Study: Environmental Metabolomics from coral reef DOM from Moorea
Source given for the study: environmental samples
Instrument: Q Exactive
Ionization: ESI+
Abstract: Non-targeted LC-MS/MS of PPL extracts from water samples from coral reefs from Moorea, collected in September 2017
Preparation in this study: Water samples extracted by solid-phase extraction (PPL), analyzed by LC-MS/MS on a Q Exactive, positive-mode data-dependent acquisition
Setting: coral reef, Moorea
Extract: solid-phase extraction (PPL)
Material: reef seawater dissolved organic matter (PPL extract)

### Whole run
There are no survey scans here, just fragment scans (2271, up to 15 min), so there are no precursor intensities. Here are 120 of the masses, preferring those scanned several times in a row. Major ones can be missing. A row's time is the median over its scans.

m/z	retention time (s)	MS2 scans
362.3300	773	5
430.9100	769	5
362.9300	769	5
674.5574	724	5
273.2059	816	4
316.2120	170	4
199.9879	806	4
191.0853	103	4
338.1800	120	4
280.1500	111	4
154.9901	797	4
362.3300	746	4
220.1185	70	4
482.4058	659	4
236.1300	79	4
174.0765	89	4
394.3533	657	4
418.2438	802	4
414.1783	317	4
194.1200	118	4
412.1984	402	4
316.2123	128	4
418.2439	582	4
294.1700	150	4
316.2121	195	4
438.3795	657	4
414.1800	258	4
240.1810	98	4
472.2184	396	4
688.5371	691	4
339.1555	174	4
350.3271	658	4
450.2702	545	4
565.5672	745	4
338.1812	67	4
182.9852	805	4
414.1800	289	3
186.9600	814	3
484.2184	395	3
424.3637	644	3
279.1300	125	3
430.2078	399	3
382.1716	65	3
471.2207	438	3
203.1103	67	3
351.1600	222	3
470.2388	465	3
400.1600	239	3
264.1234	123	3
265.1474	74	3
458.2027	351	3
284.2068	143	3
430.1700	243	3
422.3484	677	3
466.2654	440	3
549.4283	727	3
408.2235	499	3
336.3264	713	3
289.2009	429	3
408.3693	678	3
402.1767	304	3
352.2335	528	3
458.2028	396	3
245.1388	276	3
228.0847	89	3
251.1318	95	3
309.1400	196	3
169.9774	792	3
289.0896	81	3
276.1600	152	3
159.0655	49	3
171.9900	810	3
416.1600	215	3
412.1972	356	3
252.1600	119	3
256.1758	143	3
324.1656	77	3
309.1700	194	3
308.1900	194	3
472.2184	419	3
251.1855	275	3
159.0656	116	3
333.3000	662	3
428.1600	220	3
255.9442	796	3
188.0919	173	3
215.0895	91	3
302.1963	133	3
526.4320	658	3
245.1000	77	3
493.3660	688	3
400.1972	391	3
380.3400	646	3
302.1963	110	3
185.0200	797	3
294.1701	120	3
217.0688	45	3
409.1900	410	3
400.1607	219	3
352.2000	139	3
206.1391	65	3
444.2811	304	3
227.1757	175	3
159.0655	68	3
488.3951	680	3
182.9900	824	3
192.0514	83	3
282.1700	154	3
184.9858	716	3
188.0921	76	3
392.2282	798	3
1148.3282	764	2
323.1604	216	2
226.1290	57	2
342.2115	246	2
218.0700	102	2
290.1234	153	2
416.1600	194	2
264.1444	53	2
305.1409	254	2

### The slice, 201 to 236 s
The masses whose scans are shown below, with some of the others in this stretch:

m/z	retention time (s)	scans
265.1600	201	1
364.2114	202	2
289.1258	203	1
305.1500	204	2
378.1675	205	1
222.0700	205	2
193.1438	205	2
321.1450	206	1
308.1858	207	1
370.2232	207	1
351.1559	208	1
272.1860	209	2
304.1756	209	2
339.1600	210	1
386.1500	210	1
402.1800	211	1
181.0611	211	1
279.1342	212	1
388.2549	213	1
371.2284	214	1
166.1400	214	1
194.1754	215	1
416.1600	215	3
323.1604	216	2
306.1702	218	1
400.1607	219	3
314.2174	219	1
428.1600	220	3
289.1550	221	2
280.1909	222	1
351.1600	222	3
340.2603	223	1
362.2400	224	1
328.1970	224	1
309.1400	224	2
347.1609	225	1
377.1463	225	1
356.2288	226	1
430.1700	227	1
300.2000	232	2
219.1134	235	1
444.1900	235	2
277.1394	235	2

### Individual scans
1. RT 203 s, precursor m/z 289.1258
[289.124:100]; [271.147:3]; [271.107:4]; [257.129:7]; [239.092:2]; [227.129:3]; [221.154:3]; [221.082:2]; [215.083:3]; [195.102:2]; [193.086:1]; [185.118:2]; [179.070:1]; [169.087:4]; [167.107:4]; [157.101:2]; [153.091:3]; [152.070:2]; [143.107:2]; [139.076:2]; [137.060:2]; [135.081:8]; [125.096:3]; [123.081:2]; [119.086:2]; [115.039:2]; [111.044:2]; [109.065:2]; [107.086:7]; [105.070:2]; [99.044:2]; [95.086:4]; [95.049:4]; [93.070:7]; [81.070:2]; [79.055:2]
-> Formula candidates: C17H21O2S+, score 0.12; C11H22NaO7+, score 0.09. Low-mass fragments fit 135.081 C9H11O+, 107.086 C8H11+, 95.086 C7H11+, 95.049 C6H7O+, 93.070 C7H9+.

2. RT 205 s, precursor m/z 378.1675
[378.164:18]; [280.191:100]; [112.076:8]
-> Formula candidates: C16H29NO7P+, score 0.09. Precursor loses H3PO4 to 280.191. Low-mass fragments fit 112.076 C6H10NO+.

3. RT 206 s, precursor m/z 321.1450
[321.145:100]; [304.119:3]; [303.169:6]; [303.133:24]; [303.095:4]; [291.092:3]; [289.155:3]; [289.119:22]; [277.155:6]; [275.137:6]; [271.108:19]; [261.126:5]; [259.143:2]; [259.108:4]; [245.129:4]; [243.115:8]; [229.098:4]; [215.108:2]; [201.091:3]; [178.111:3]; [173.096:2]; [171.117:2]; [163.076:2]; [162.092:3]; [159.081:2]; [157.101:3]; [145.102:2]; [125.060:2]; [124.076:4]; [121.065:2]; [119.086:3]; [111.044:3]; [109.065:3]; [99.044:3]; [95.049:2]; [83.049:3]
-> Ion formula C16H21N2O5+; adduct and structure open. Confidence 1.00.

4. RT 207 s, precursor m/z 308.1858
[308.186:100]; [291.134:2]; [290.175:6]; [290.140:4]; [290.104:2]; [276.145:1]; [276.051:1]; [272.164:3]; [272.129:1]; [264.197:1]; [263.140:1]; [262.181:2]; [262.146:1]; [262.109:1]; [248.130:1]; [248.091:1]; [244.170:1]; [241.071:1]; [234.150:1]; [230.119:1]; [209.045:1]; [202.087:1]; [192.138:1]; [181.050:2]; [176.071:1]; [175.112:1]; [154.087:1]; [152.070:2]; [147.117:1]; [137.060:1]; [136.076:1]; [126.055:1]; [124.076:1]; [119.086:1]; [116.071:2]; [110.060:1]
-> Ion formula probably C17H26NO4+. This scan alone may not settle the call. Confidence 0.88.
Ranked candidates for C17H25NO4 [M+H]+:
CCOC(=O)CNCCC(=O)c1ccc(OCC(C)C)cc1: 0.11
not listed: 0.89

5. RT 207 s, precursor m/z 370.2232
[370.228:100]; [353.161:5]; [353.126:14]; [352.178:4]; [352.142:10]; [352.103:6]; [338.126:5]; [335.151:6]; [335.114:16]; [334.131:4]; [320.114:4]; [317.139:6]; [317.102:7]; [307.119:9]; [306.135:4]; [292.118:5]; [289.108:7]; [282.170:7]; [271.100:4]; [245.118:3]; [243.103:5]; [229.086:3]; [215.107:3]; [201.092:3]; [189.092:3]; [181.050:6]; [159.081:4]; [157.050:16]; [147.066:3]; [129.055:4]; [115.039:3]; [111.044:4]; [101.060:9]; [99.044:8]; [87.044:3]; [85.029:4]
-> Likely metal adduct ion. Confidence 0.57.

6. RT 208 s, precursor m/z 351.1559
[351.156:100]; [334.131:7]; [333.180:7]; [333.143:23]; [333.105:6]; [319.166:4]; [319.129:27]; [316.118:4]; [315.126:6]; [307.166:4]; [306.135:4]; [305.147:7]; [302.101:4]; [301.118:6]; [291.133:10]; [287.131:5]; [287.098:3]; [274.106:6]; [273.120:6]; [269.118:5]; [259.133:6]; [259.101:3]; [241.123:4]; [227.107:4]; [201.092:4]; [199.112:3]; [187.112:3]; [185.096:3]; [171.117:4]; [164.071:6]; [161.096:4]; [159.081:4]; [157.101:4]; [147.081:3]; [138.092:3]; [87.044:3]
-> Ion formula C17H23N2O6+; adduct and structure open. This scan alone may not settle the call. Confidence 0.95.

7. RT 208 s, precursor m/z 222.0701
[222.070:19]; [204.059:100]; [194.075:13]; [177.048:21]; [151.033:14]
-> C10H12N3OS+; most likely C10H11N3OS as [M+H]+. No structure assigned. Confidence 0.74.

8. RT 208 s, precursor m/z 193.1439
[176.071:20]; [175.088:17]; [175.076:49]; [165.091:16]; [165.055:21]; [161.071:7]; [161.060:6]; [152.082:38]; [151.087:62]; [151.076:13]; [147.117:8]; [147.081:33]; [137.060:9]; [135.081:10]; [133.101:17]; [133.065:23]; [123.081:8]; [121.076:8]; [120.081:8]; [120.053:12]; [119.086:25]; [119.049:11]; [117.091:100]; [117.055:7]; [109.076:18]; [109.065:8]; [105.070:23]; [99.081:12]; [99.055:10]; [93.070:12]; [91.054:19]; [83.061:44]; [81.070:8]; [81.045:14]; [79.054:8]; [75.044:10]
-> Assigned product ions: 117.091 C6H13O2+, 105.070 C8H9+, 99.081 C6H11O+, 91.054 C7H7+. C9H21O4+; most likely C9H20O4 as [M+H]+. No structure assigned.

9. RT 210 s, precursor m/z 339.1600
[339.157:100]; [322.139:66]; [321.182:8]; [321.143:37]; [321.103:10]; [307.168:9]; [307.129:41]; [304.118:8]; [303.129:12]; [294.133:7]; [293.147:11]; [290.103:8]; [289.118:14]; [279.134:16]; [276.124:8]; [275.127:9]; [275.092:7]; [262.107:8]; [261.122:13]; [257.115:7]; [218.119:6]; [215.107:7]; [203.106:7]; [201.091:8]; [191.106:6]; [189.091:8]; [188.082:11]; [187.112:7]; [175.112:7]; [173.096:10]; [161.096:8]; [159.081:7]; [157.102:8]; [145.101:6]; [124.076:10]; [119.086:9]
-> Likely calcium adduct ion: CaC15H27N2O4+. Confidence 0.58.

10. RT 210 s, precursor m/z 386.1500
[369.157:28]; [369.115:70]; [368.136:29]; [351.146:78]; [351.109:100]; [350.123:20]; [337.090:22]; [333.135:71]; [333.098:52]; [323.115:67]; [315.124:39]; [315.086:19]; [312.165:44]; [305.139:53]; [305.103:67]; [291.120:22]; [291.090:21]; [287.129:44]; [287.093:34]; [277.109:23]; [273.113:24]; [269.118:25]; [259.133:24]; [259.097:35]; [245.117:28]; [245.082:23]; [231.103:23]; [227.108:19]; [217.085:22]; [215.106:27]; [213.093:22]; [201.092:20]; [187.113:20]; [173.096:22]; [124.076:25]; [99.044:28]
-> Likely calcium adduct ion: CaC16H28NO7+. Confidence 0.64.

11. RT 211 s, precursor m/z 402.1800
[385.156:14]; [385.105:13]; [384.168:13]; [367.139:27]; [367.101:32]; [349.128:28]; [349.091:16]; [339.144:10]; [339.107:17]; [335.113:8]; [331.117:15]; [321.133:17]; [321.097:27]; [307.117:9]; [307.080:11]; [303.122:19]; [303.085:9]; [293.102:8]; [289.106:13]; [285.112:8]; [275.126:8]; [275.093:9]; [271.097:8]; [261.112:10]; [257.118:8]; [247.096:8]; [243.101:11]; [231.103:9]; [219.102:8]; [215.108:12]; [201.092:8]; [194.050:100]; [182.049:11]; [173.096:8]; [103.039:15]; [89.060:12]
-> Likely calcium adduct ion: CaC17H32NO7+. This scan alone may not settle the call. Confidence 0.84.

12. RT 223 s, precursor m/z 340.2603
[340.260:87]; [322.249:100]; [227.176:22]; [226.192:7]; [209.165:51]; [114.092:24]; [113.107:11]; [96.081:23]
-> Fragment formulas: 322.249 C18H32N3O2+, 209.165 C12H21N2O+, 114.092 C6H12NO+, 96.081 C6H10N+. Likely O=C1CCCCCNC(=O)CCCCCNC(=O)CCCCCN1 (C18H33N3O3, [M+H]+). Confidence 0.75. Class: Lactams.
Ranked candidates for C18H33N3O3 [M+H]+:
O=C1CCCCCNC(=O)CCCCCNC(=O)CCCCCN1: 0.75
not listed: 0.25

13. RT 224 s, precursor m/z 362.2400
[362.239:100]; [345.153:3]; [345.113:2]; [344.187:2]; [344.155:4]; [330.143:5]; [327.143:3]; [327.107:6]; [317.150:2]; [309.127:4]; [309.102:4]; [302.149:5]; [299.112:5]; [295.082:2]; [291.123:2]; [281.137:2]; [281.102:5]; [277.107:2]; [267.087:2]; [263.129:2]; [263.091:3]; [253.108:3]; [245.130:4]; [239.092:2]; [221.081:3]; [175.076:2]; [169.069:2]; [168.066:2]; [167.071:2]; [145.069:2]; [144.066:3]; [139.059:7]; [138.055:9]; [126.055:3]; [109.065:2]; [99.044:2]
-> Low-mass fragments fit 167.071 C9H11O3+, 144.066 C6H10NO3+, 138.055 C7H8NO2+, 126.055 C6H8NO2+, 99.044 C5H7O2+.

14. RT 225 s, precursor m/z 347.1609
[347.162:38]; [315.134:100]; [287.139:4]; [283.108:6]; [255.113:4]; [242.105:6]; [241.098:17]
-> Tentatively COc1cc(-c2nc3c(n2O)C(=O)CC(C)(C)C3)cc(OC)c1OC or a related isomer (C18H22N2O5, [M+H]+). Confidence 0.52.

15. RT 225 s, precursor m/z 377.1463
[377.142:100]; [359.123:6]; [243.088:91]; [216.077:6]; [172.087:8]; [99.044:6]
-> Formula candidates: C17H21N4O6+, score 0.16. Low-mass fragments fit 172.087 C10H10N3+, 99.044 C5H7O2+.

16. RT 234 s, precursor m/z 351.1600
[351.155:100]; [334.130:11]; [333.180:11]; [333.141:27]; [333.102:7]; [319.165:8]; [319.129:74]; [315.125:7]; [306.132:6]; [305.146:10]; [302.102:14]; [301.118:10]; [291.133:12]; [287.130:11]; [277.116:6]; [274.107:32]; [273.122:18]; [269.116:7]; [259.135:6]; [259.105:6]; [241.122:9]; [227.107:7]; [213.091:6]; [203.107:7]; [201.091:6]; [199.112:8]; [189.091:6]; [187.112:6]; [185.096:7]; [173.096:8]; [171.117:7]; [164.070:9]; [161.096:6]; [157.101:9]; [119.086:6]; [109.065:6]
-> Low-mass fragments fit 171.117 C13H15+, 157.101 C12H13+, 119.086 C9H11+, 109.065 C7H9O+.

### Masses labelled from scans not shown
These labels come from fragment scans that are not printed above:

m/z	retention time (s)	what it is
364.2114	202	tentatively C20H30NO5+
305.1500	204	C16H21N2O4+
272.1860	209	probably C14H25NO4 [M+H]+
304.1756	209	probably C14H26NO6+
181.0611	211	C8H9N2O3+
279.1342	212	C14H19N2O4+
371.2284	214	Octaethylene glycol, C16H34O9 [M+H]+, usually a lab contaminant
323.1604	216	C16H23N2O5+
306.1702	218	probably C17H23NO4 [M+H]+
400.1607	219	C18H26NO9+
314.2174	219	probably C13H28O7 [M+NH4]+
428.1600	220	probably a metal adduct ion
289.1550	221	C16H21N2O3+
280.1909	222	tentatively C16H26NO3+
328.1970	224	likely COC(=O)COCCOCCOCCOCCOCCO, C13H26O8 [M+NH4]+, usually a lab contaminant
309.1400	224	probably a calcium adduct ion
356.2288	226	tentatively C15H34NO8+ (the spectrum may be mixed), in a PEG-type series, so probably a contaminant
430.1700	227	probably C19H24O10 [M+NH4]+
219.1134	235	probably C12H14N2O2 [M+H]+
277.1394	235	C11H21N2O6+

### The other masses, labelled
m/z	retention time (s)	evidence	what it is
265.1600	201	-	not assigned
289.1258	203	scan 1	not assigned
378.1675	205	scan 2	not assigned
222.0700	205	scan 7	probably C10H11N3OS [M+H]+
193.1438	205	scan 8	probably C9H20O4 [M+H]+
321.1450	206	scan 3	C16H21N2O5+
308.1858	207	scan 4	tentatively C17H26NO4+
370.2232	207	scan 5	probably a metal adduct ion
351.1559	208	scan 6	probably C17H23N2O6+
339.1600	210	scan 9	probably a calcium adduct ion
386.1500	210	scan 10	probably a calcium adduct ion
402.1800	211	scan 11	probably a calcium adduct ion
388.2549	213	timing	probably [M+NH4]+ of the molecule that gives 371.2284 (Octaethylene glycol), usually a lab contaminant
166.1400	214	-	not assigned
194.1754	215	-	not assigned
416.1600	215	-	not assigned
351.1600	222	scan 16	not assigned
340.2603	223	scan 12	likely O=C1CCCCCNC(=O)CCCCCNC(=O)CCCCCN1, C18H33N3O3 [M+H]+, usually a lab contaminant
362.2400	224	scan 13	not assigned
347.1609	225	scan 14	tentatively COc1cc(-c2nc3c(n2O)C(=O)CC(C)(C)C3)cc(OC)c1OC or an isomer, C18H22N2O5 [M+H]+
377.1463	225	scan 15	not assigned
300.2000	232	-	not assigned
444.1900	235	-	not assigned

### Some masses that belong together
- At 214 s, 2 masses probably come from one molecule, Octaethylene glycol (C16H34O9), usually a lab contaminant: 371.2284 [M+H]+ and 388.2549 [M+NH4]+.